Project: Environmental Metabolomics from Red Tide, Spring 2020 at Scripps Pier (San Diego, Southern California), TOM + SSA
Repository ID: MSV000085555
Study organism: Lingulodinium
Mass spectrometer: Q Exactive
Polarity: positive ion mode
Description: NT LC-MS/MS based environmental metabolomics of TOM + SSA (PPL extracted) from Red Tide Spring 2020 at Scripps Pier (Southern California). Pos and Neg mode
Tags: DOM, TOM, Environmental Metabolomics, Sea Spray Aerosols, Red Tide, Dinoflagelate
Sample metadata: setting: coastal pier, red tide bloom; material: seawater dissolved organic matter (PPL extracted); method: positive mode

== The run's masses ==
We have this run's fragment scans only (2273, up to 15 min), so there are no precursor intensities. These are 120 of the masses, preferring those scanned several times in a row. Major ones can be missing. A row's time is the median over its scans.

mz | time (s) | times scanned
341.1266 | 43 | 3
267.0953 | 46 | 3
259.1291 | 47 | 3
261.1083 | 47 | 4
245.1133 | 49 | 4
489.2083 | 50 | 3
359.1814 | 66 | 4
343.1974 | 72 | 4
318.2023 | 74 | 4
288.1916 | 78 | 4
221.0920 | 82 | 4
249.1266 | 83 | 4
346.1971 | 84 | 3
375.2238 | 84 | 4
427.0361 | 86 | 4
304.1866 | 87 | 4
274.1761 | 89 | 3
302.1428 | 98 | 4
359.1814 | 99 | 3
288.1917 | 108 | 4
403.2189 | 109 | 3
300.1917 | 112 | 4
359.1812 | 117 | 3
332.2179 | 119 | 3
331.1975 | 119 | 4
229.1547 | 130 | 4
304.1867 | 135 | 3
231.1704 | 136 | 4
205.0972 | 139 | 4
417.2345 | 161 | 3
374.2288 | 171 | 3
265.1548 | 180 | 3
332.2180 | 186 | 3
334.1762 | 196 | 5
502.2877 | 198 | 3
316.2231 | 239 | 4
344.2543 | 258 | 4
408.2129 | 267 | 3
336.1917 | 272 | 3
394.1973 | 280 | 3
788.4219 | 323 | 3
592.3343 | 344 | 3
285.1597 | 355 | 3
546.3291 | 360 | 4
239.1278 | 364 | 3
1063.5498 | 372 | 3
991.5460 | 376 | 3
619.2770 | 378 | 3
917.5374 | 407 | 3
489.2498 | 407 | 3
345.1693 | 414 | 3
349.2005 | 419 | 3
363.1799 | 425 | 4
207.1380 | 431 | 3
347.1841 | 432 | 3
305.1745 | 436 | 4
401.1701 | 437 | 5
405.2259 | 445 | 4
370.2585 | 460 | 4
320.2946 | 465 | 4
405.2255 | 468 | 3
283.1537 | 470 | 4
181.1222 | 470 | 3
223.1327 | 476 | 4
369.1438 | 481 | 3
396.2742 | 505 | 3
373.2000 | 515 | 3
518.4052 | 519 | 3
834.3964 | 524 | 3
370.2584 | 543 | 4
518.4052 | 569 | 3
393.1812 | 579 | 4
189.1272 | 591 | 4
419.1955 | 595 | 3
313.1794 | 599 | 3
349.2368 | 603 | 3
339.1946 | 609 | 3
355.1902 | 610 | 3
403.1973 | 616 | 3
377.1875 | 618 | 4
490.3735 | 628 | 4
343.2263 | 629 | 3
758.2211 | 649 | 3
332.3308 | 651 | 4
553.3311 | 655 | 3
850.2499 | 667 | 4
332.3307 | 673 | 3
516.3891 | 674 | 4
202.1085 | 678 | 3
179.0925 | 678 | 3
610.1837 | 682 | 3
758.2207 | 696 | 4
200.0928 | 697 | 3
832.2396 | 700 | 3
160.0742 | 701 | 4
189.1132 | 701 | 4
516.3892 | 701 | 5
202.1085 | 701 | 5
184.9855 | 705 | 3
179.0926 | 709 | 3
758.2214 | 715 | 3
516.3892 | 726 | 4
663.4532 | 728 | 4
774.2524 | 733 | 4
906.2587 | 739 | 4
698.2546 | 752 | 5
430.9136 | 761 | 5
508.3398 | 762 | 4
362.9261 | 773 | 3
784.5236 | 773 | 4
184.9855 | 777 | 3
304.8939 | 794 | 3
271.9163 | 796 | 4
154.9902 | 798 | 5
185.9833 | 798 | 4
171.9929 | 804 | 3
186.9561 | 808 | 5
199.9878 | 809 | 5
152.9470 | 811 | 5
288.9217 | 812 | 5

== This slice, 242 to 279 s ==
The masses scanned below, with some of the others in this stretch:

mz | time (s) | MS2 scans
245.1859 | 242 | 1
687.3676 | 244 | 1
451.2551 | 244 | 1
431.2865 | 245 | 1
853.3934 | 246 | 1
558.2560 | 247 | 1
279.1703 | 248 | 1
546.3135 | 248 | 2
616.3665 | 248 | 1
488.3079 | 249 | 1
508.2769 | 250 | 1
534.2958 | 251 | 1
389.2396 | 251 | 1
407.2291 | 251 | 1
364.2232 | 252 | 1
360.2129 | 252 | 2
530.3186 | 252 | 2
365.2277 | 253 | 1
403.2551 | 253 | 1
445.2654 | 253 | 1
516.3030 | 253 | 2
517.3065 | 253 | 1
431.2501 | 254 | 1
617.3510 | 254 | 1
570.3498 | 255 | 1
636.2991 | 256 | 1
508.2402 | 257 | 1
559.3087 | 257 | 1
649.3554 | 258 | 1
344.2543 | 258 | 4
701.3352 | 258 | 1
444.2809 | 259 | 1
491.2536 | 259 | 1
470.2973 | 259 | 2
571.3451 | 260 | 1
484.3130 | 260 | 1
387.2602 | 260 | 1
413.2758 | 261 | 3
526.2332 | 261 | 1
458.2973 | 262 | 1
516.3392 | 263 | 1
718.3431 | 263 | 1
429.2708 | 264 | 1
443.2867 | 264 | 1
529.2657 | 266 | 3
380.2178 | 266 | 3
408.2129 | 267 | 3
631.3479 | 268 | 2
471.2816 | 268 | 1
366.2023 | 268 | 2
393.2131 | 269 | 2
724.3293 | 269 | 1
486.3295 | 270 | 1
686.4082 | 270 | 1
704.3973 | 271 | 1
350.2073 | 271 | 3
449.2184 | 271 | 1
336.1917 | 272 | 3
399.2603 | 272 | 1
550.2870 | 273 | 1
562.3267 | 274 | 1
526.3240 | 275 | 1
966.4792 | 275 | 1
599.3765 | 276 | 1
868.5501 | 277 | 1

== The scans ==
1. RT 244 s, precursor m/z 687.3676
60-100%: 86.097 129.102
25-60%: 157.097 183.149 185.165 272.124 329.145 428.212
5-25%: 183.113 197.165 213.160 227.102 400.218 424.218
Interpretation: Fragments with one fitting formula: 157.097 C7H13N2O2+, 86.097 C5H12N+.

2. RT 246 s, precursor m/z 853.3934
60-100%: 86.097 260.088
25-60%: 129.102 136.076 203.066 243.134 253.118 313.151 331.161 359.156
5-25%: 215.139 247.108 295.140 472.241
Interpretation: Fragments with one fitting formula: 136.076 C8H10NO+, 86.097 C5H12N+.

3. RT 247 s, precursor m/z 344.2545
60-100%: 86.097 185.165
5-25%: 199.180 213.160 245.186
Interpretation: Tentatively Val-Leu-Ile, CCC(C)C(NC(=O)C(CC(C)C)NC(=O)C(N)C(C)C)C(=O)O or a related isomer (C17H33N3O4, [M+H]+). Estimated probability 0.51. Likely class: Polypeptides.
Peak assignments:
  245.186 C12H25N2O3+ (C5H9NO lost)
  213.160 C11H21N2O2+
  199.180 C11H23N2O+
  185.165 C10H21N2O+
  86.097 C5H12N+

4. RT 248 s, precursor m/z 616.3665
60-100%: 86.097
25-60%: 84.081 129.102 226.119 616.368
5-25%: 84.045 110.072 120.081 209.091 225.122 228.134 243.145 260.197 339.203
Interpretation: Fragments with one fitting formula: 110.072 C5H8N3+, 86.097 C5H12N+, 84.081 C5H10N+, 84.045 C4H6NO+.

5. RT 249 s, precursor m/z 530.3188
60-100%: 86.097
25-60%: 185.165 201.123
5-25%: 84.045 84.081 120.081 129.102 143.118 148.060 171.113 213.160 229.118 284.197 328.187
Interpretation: Ion formula probably C24H44N5O8+. Estimated probability 0.77.
Peak assignments:
  328.187 C15H26N3O5+
  284.197 C14H26N3O3+
  229.118 C10H17N2O4+
  213.160 C11H21N2O2+
  201.123 C9H17N2O3+
  185.165 C10H21N2O+
  171.113 C8H15N2O2+
  148.060 C5H10NO4+
  143.118 C7H15N2O+
  86.097 C5H12N+
  84.081 C5H10N+
  84.045 C4H6NO+

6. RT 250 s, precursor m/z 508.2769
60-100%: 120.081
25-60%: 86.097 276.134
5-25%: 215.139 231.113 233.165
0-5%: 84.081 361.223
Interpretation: Fragments with one fitting formula: 86.097 C5H12N+.

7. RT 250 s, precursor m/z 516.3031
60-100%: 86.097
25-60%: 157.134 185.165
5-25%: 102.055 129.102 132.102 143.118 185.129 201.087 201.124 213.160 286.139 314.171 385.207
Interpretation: Likely formula C23H41N5O8 ([M+H]+, ion C23H42N5O8+). Estimated probability 0.74.
Peak assignments:
  314.171 C14H24N3O5+
  286.139 C12H20N3O5+
  213.160 C11H21N2O2+
  201.124 C9H17N2O3+
  201.087 C8H13N2O4+
  185.165 C10H21N2O+
  185.129 C9H17N2O2+
  157.134 C8H17N2O+
  143.118 C7H15N2O+
  132.102 C6H14NO2+
  102.055 C4H8NO2+
  86.097 C5H12N+

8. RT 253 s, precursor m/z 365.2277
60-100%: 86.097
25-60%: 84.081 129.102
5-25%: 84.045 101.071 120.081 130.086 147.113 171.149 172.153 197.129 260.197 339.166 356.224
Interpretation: Tentative formulas, best first: C16H33N2O7+ 0.32. Fragments with one fitting formula: 147.113 C6H15N2O2+, 130.086 C6H12NO2+, 101.071 C4H9N2O+, 86.097 C5H12N+, 84.081 C5H10N+, 84.045 C4H6NO+.

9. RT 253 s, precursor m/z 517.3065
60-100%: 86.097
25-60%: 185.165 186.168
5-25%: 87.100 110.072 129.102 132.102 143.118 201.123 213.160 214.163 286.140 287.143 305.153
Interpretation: Ion formula probably C23H42N5O8+. The selected precursor is its M+1 isotope peak. Estimated probability 0.72.

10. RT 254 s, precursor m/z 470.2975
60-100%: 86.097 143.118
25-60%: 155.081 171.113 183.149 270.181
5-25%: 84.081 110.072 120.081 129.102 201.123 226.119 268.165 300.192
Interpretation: Likely formula C22H39N5O6 ([M+H]+, ion C22H40N5O6+). This scan alone may not settle the call. Estimated probability 0.84.
Peak assignments:
  300.192 C14H26N3O4+
  270.181 C13H24N3O3+
  268.165 C13H22N3O3+
  226.119 C10H16N3O3+
  201.123 C9H17N2O3+
  183.149 C10H19N2O+
  171.113 C8H15N2O2+
  155.081 C7H11N2O2+
  143.118 C7H15N2O+
  110.072 C5H8N3+
  86.097 C5H12N+
  84.081 C5H10N+

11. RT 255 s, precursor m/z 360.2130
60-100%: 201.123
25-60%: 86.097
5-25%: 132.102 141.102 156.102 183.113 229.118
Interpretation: Likely formula C16H29N3O6 ([M+H]+, ion C16H30N3O6+). Estimated probability 1.00. Likely class: Polypeptides.
Structure candidates for C16H29N3O6 [M+H]+, most likely first:
  Asp-Ile-Ile, CCC(C)C(NC(=O)C(NC(=O)C(N)CC(=O)O)C(C)CC)C(=O)O: 11%
  Asp-Leu-Ile, CCC(C)C(NC(=O)C(CC(C)C)NC(=O)C(N)CC(=O)O)C(=O)O: 8%
  Asp-Leu-Leu, CC(C)CC(NC(=O)C(CC(C)C)NC(=O)C(N)CC(=O)O)C(=O)O: 7%
  Asp-Ile-Leu, CCC(C)C(NC(=O)C(N)CC(=O)O)C(=O)NC(CC(C)C)C(=O)O: 7%
  not listed: 67%
Peak assignments:
  229.118 C10H17N2O4+
  201.123 C9H17N2O3+
  183.113 C9H15N2O2+
  156.102 C8H14NO2+
  141.102 C7H13N2O+
  132.102 C6H14NO2+
  86.097 C5H12N+

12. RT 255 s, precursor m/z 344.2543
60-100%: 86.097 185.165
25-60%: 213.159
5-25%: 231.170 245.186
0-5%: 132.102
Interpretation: Tentatively Val-Leu-Ile, CCC(C)C(NC(=O)C(CC(C)C)NC(=O)C(N)C(C)C)C(=O)O or a related isomer (C17H33N3O4, [M+H]+). Estimated probability 0.51. Likely class: Polypeptides.
Peak assignments:
  245.186 C12H25N2O3+ (C5H9NO lost)
  231.170 C11H23N2O3+
  213.159 C11H21N2O2+
  185.165 C10H21N2O+
  132.102 C6H14NO2+
  86.097 C5H12N+

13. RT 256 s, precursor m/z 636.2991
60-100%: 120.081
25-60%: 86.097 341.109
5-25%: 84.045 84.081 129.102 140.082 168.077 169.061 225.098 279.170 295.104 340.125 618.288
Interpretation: Fragments with one fitting formula: 169.061 C7H9N2O3+, 168.077 C7H10N3O2+, 140.082 C6H10N3O+, 86.097 C5H12N+, 84.081 C5H10N+, 84.045 C4H6NO+.

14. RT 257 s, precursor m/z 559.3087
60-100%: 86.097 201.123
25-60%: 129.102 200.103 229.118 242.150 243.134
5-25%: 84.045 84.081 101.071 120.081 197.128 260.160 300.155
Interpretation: Ion formula probably C24H43N6O9+. The call may need more than this one scan. Estimated probability 0.63.
Peak assignments:
  300.155 C13H22N3O5+
  260.160 C11H22N3O4+
  243.134 C11H19N2O4+
  242.150 C11H20N3O3+
  229.118 C10H17N2O4+
  201.123 C9H17N2O3+
  200.103 C8H14N3O3+
  197.128 C10H17N2O2+
  101.071 C4H9N2O+
  86.097 C5H12N+
  84.081 C5H10N+
  84.045 C4H6NO+

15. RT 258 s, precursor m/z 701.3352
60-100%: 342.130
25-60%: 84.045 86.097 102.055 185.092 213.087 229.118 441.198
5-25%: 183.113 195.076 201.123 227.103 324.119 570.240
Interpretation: Fragments with one fitting formula: 102.055 C4H8NO2+, 86.097 C5H12N+, 84.045 C4H6NO+.

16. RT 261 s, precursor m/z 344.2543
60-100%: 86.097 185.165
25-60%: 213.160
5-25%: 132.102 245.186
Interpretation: Tentatively Val-Leu-Ile, CCC(C)C(NC(=O)C(CC(C)C)NC(=O)C(N)C(C)C)C(=O)O or a related isomer (C17H33N3O4, [M+H]+). Estimated probability 0.51. Likely class: Polypeptides.
Peak assignments:
  245.186 C12H25N2O3+ (C5H9NO lost)
  213.160 C11H21N2O2+
  185.165 C10H21N2O+
  132.102 C6H14NO2+
  86.097 C5H12N+

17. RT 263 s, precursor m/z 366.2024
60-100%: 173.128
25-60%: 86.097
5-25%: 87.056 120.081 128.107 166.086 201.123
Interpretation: Tentatively Ser-Leu-Phe, CC(C)CC(NC(=O)C(N)CO)C(=O)NC(Cc1ccccc1)C(=O)O or a related isomer (C18H27N3O5, [M+H]+). Estimated probability 0.53.
Structure candidates for C18H27N3O5 [M+H]+, most likely first:
  Ser-Leu-Phe, CC(C)CC(NC(=O)C(N)CO)C(=O)NC(Cc1ccccc1)C(=O)O: 26%
  Ser-Ile-Phe, CCC(C)C(NC(=O)C(N)CO)C(=O)NC(Cc1ccccc1)C(=O)O: 7%
  not listed: 67%
Peak assignments:
  201.123 C9H17N2O3+
  173.128 C8H17N2O2+
  166.086 C9H12NO2+
  128.107 C7H14NO+
  87.056 C3H7N2O+
  86.097 C5H12N+

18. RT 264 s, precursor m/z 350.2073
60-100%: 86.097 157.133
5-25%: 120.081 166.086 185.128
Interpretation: Likely Ile-Ala-Phe, CCC(C)C(N)C(=O)NC(C)C(=O)NC(Cc1ccccc1)C(=O)O or a close isomer (C18H27N3O4, [M+H]+). Estimated probability 0.72.
Peak assignments:
  185.128 C9H17N2O2+
  166.086 C9H12NO2+
  157.133 C8H17N2O+
  86.097 C5H12N+

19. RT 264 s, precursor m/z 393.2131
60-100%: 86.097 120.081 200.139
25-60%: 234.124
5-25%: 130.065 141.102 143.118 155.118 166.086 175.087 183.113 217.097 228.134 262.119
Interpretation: Tentatively Asn-Ile-Phe, CCC(C)C(NC(=O)C(N)CC(N)=O)C(=O)NC(Cc1ccccc1)C(=O)O or a related isomer (C19H28N4O5, [M+H]+). Estimated probability 0.52. Likely class: Polypeptides.
Structure candidates for C19H28N4O5 [M+H]+, most likely first:
  Asn-Ile-Phe, CCC(C)C(NC(=O)C(N)CC(N)=O)C(=O)NC(Cc1ccccc1)C(=O)O: 9%
  Asn-Leu-Phe, CC(C)CC(NC(=O)C(N)CC(N)=O)C(=O)NC(Cc1ccccc1)C(=O)O: 8%
  not listed: 83%
Peak assignments:
  262.119 C13H16N3O3+
  234.124 C12H16N3O2+
  228.134 C10H18N3O3+
  217.097 C12H13N2O2+
  200.139 C9H18N3O2+
  183.113 C9H15N2O2+
  175.087 C10H11N2O+
  166.086 C9H12NO2+
  155.118 C8H15N2O+
  143.118 C7H15N2O+
  141.102 C7H13N2O+
  130.065 C9H8N+
  86.097 C5H12N+

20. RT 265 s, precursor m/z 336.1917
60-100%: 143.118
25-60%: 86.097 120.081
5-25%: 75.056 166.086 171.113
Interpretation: Likely formula C17H25N3O4 ([M+H]+, ion C17H26N3O4+). Estimated probability 1.00.
Structure candidates for C17H25N3O4 [M+H]+, most likely first:
  Gly-Ile-Phe, CCC(C)C(NC(=O)CN)C(=O)NC(Cc1ccccc1)C(=O)O: 22%
  Gly-Leu-Phe, CC(C)CC(NC(=O)CN)C(=O)NC(Cc1ccccc1)C(=O)O: 19%
  not listed: 59%
Peak assignments:
  171.113 C8H15N2O2+
  166.086 C9H12NO2+
  143.118 C7H15N2O+
  86.097 C5H12N+
  75.056 C2H7N2O+

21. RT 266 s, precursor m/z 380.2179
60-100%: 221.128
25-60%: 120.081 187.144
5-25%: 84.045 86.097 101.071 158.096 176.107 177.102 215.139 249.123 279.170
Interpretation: Likely formula C19H29N3O5 ([M+H]+, ion C19H30N3O5+). Estimated probability 0.99. Likely class: Polypeptides.
Structure candidates for C19H29N3O5 [M+H]+, most likely first:
  Thr-Phe-Ile, CCC(C)C(NC(=O)C(Cc1ccccc1)NC(=O)C(N)C(C)O)C(=O)O: 16%
  Thr-Phe-Leu, CC(C)CC(NC(=O)C(Cc1ccccc1)NC(=O)C(N)C(C)O)C(=O)O: 5%
  not listed: 79%
Peak assignments:
  279.170 C15H23N2O3+
  249.123 C13H17N2O3+
  221.128 C12H17N2O2+
  215.139 C10H19N2O3+
  187.144 C9H19N2O2+
  177.102 C10H13N2O+
  176.107 C11H14NO+
  158.096 C11H12N+
  101.071 C4H9N2O+
  86.097 C5H12N+
  84.045 C4H6NO+

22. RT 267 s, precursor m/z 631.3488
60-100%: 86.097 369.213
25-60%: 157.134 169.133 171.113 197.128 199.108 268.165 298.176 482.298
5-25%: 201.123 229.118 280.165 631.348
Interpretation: Tentative formulas, best first: C36H47N4O6+ 0.09. Fragments with one fitting formula: 171.113 C8H15N2O2+, 169.133 C9H17N2O+, 157.134 C8H17N2O+, 86.097 C5H12N+.

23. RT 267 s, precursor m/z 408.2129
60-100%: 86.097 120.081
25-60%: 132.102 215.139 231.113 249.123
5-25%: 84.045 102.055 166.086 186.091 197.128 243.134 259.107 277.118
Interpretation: Likely formula C20H29N3O6 ([M+H]+, ion C20H30N3O6+). Estimated probability 0.99. Likely class: Polypeptides.
Structure candidates for C20H29N3O6 [M+H]+, most likely first:
  Glu-Phe-Ile, CCC(C)C(NC(=O)C(Cc1ccccc1)NC(=O)C(N)CCC(=O)O)C(=O)O: 10%
  Glu-Ile-Phe, CCC(C)C(NC(=O)C(N)CCC(=O)O)C(=O)NC(Cc1ccccc1)C(=O)O: 7%
  not listed: 83%
Peak assignments:
  277.118 C14H17N2O4+
  259.107 C14H15N2O3+
  249.123 C13H17N2O3+
  243.134 C11H19N2O4+
  231.113 C13H15N2O2+
  215.139 C10H19N2O3+
  197.128 C10H17N2O2+
  186.091 C12H12NO+
  166.086 C9H12NO2+
  132.102 C6H14NO2+
  102.055 C4H8NO2+
  86.097 C5H12N+
  84.045 C4H6NO+

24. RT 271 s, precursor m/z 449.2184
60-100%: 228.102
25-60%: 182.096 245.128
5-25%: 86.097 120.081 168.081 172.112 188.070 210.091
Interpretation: Ion formula probably C25H29N4O4+. Estimated probability 0.50.
Peak assignments:
  245.128 C14H17N2O2+
  228.102 C14H14NO2+
  210.091 C14H12NO+
  188.070 C11H10NO2+
  182.096 C13H12N+
  172.112 C12H14N+
  168.081 C12H10N+
  86.097 C5H12N+

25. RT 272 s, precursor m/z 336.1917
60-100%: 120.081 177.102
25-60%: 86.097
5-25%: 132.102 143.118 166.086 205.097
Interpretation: Tentatively Gly-Leu-Phe, CC(C)CC(NC(=O)CN)C(=O)NC(Cc1ccccc1)C(=O)O or a related isomer (C17H25N3O4, [M+H]+). Estimated probability 0.52.
Structure candidates for C17H25N3O4 [M+H]+, most likely first:
  Gly-Leu-Phe, CC(C)CC(NC(=O)CN)C(=O)NC(Cc1ccccc1)C(=O)O: 29%
  Gly-Phe-Leu, CC(C)CC(NC(=O)C(Cc1ccccc1)NC(=O)CN)C(=O)O: 5%
  Gly-Phe-Ile, CCC(C)C(NC(=O)C(Cc1ccccc1)NC(=O)CN)C(=O)O: 5%
  Gly-Ile-Phe, CCC(C)C(NC(=O)CN)C(=O)NC(Cc1ccccc1)C(=O)O: 5%
  not listed: 56%
Peak assignments:
  205.097 C11H13N2O2+
  177.102 C10H13N2O+
  166.086 C9H12NO2+
  143.118 C7H15N2O+
  132.102 C6H14NO2+
  86.097 C5H12N+

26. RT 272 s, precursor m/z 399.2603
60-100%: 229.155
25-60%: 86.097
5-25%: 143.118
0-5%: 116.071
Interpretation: Tentatively Ile-Gly-Leu-Pro, CCC(C)C(N)C(=O)NCC(=O)NC(CC(C)C)C(=O)N1CCCC1C(=O)O or a related isomer (C19H34N4O5, [M+H]+). Estimated probability 0.51.
Peak assignments:
  229.155 C11H21N2O3+
  143.118 C7H15N2O+
  116.071 C5H10NO2+
  86.097 C5H12N+

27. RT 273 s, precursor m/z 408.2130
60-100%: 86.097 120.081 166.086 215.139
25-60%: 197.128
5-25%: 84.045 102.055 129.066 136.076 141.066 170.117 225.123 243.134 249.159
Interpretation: Tentatively Glu-Ile-Phe, CCC(C)C(NC(=O)C(N)CCC(=O)O)C(=O)NC(Cc1ccccc1)C(=O)O or a related isomer (C20H29N3O6, [M+H]+). Estimated probability 0.53. Likely class: Polypeptides.
Peak assignments:
  249.159 C14H21N2O2+
  243.134 C11H19N2O4+
  225.123 C11H17N2O3+
  215.139 C10H19N2O3+
  197.128 C10H17N2O2+
  170.117 C9H16NO2+
  166.086 C9H12NO2+
  141.066 C6H9N2O2+
  136.076 C8H10NO+
  129.066 C5H9N2O2+
  102.055 C4H8NO2+
  86.097 C5H12N+
  84.045 C4H6NO+

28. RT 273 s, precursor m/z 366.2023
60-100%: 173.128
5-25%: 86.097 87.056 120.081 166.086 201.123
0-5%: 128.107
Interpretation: Tentatively Ser-Leu-Phe, CC(C)CC(NC(=O)C(N)CO)C(=O)NC(Cc1ccccc1)C(=O)O or a related isomer (C18H27N3O5, [M+H]+). Estimated probability 0.53. Likely class: Polypeptides.
Structure candidates for C18H27N3O5 [M+H]+, most likely first:
  Ser-Leu-Phe, CC(C)CC(NC(=O)C(N)CO)C(=O)NC(Cc1ccccc1)C(=O)O: 26%
  Ser-Ile-Phe, CCC(C)C(NC(=O)C(N)CO)C(=O)NC(Cc1ccccc1)C(=O)O: 7%
  not listed: 67%
Peak assignments:
  201.123 C9H17N2O3+
  173.128 C8H17N2O2+
  166.086 C9H12NO2+
  128.107 C7H14NO+
  87.056 C3H7N2O+
  86.097 C5H12N+

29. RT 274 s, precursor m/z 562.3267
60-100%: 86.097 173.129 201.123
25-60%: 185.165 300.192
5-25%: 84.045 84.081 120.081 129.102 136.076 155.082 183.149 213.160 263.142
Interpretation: Ion formula probably C25H48N5O7S+. Estimated probability 0.61. Likely class: Carboxylic acids and derivatives.
Peak assignments:
  213.160 C11H21N2O2+
  201.123 C9H17N2O3+
  185.165 C10H21N2O+
  183.149 C10H19N2O+
  173.129 C8H17N2O2+
  155.082 C7H11N2O2+
  136.076 C8H10NO+
  86.097 C5H12N+
  84.081 C5H10N+
  84.045 C4H6NO+

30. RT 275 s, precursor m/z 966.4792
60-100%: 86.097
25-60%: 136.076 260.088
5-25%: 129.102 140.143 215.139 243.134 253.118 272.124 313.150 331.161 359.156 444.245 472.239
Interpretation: Ion formula probably C43H68N9O16+. Estimated probability 0.51.
Peak assignments:
  272.124 C11H18N3O5+
  260.088 C9H14N3O6+
  253.118 C12H17N2O4+
  243.134 C11H19N2O4+
  215.139 C10H19N2O3+
  140.143 C9H18N+
  136.076 C8H10NO+
  86.097 C5H12N+

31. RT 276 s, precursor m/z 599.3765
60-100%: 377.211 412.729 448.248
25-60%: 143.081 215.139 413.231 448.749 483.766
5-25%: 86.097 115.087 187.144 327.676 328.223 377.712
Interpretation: Likely formula C28H50N6O8 ([M+H]+, ion C28H51N6O8+). This scan alone may not settle the call. Estimated probability 0.75.
Peak assignments:
  413.231 C20H33N2O7+
  328.223 C16H30N3O4+
  215.139 C10H19N2O3+
  187.144 C9H19N2O2+
  143.081 C6H11N2O2+
  115.087 C5H11N2O+
  86.097 C5H12N+

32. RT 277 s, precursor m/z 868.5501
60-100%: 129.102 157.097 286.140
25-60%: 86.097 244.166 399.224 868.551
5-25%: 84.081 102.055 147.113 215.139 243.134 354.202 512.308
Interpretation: Fragments with one fitting formula: 157.097 C7H13N2O2+, 147.113 C6H15N2O2+, 102.055 C4H8NO2+, 86.097 C5H12N+, 84.081 C5H10N+.

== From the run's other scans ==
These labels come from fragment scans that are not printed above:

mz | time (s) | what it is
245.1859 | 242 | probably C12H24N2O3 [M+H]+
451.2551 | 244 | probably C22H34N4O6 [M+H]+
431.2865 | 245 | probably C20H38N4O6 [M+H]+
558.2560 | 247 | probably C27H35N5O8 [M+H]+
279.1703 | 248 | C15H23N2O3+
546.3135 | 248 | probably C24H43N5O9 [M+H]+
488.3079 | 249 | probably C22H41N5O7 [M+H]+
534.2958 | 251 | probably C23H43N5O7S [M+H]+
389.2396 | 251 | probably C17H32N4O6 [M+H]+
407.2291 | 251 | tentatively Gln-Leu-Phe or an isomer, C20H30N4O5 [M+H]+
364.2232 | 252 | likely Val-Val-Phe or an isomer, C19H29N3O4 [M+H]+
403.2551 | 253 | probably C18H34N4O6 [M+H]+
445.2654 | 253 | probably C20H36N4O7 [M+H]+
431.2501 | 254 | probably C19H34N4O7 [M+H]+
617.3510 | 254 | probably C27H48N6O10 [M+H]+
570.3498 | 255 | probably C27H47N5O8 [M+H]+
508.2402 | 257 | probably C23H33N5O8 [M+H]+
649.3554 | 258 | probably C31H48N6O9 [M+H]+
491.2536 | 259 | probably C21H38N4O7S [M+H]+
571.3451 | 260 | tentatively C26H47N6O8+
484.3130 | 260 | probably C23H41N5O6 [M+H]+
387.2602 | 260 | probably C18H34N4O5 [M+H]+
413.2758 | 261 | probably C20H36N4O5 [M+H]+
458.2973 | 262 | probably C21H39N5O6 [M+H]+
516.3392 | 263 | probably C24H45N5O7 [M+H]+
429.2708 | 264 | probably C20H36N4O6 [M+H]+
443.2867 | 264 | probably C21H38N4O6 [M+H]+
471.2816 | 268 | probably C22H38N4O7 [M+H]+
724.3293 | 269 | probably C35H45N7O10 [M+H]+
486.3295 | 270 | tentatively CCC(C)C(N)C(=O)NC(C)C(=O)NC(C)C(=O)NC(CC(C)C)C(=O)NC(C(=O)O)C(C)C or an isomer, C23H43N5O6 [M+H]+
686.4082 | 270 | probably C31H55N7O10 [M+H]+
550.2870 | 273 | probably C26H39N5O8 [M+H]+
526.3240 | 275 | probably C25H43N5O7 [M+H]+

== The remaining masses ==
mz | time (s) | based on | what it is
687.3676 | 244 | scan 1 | not assigned
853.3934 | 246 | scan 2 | not assigned
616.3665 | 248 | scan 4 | not assigned
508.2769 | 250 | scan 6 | not assigned
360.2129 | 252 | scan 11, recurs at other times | probably C16H29N3O6 [M+H]+ (perhaps background, or a peak's tail)
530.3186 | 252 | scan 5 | tentatively C24H44N5O8+
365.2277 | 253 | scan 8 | not assigned
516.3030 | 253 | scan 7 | probably C23H41N5O8 [M+H]+
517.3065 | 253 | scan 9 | perhaps an isotope peak of C23H42N5O8+
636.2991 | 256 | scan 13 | not assigned
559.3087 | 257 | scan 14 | tentatively C24H43N6O9+
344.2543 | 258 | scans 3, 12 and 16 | tentatively Val-Leu-Ile or an isomer, C17H33N3O4 [M+H]+
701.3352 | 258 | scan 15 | not assigned
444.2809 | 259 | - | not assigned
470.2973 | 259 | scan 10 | probably C22H39N5O6 [M+H]+
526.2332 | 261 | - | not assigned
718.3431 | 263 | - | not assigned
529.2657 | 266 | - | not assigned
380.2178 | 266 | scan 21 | probably C19H29N3O5 [M+H]+
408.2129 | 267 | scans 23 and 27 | tentatively Glu-Ile-Phe or an isomer, C20H29N3O6 [M+H]+
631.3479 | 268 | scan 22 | not assigned
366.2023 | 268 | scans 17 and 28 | tentatively Ser-Leu-Phe or an isomer, C18H27N3O5 [M+H]+
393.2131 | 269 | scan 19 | tentatively Asn-Ile-Phe or an isomer, C19H28N4O5 [M+H]+
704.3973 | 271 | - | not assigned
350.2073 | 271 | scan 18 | likely Ile-Ala-Phe or an isomer, C18H27N3O4 [M+H]+
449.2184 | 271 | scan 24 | tentatively C25H29N4O4+
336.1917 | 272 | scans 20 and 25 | tentatively Gly-Leu-Phe or an isomer, C17H25N3O4 [M+H]+
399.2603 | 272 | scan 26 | tentatively Ile-Gly-Leu-Pro or an isomer, C19H34N4O5 [M+H]+
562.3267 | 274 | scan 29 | tentatively C25H48N5O7S+
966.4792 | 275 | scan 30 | tentatively C43H68N9O16+
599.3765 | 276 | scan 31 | probably C28H50N6O8 [M+H]+
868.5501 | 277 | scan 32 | not assigned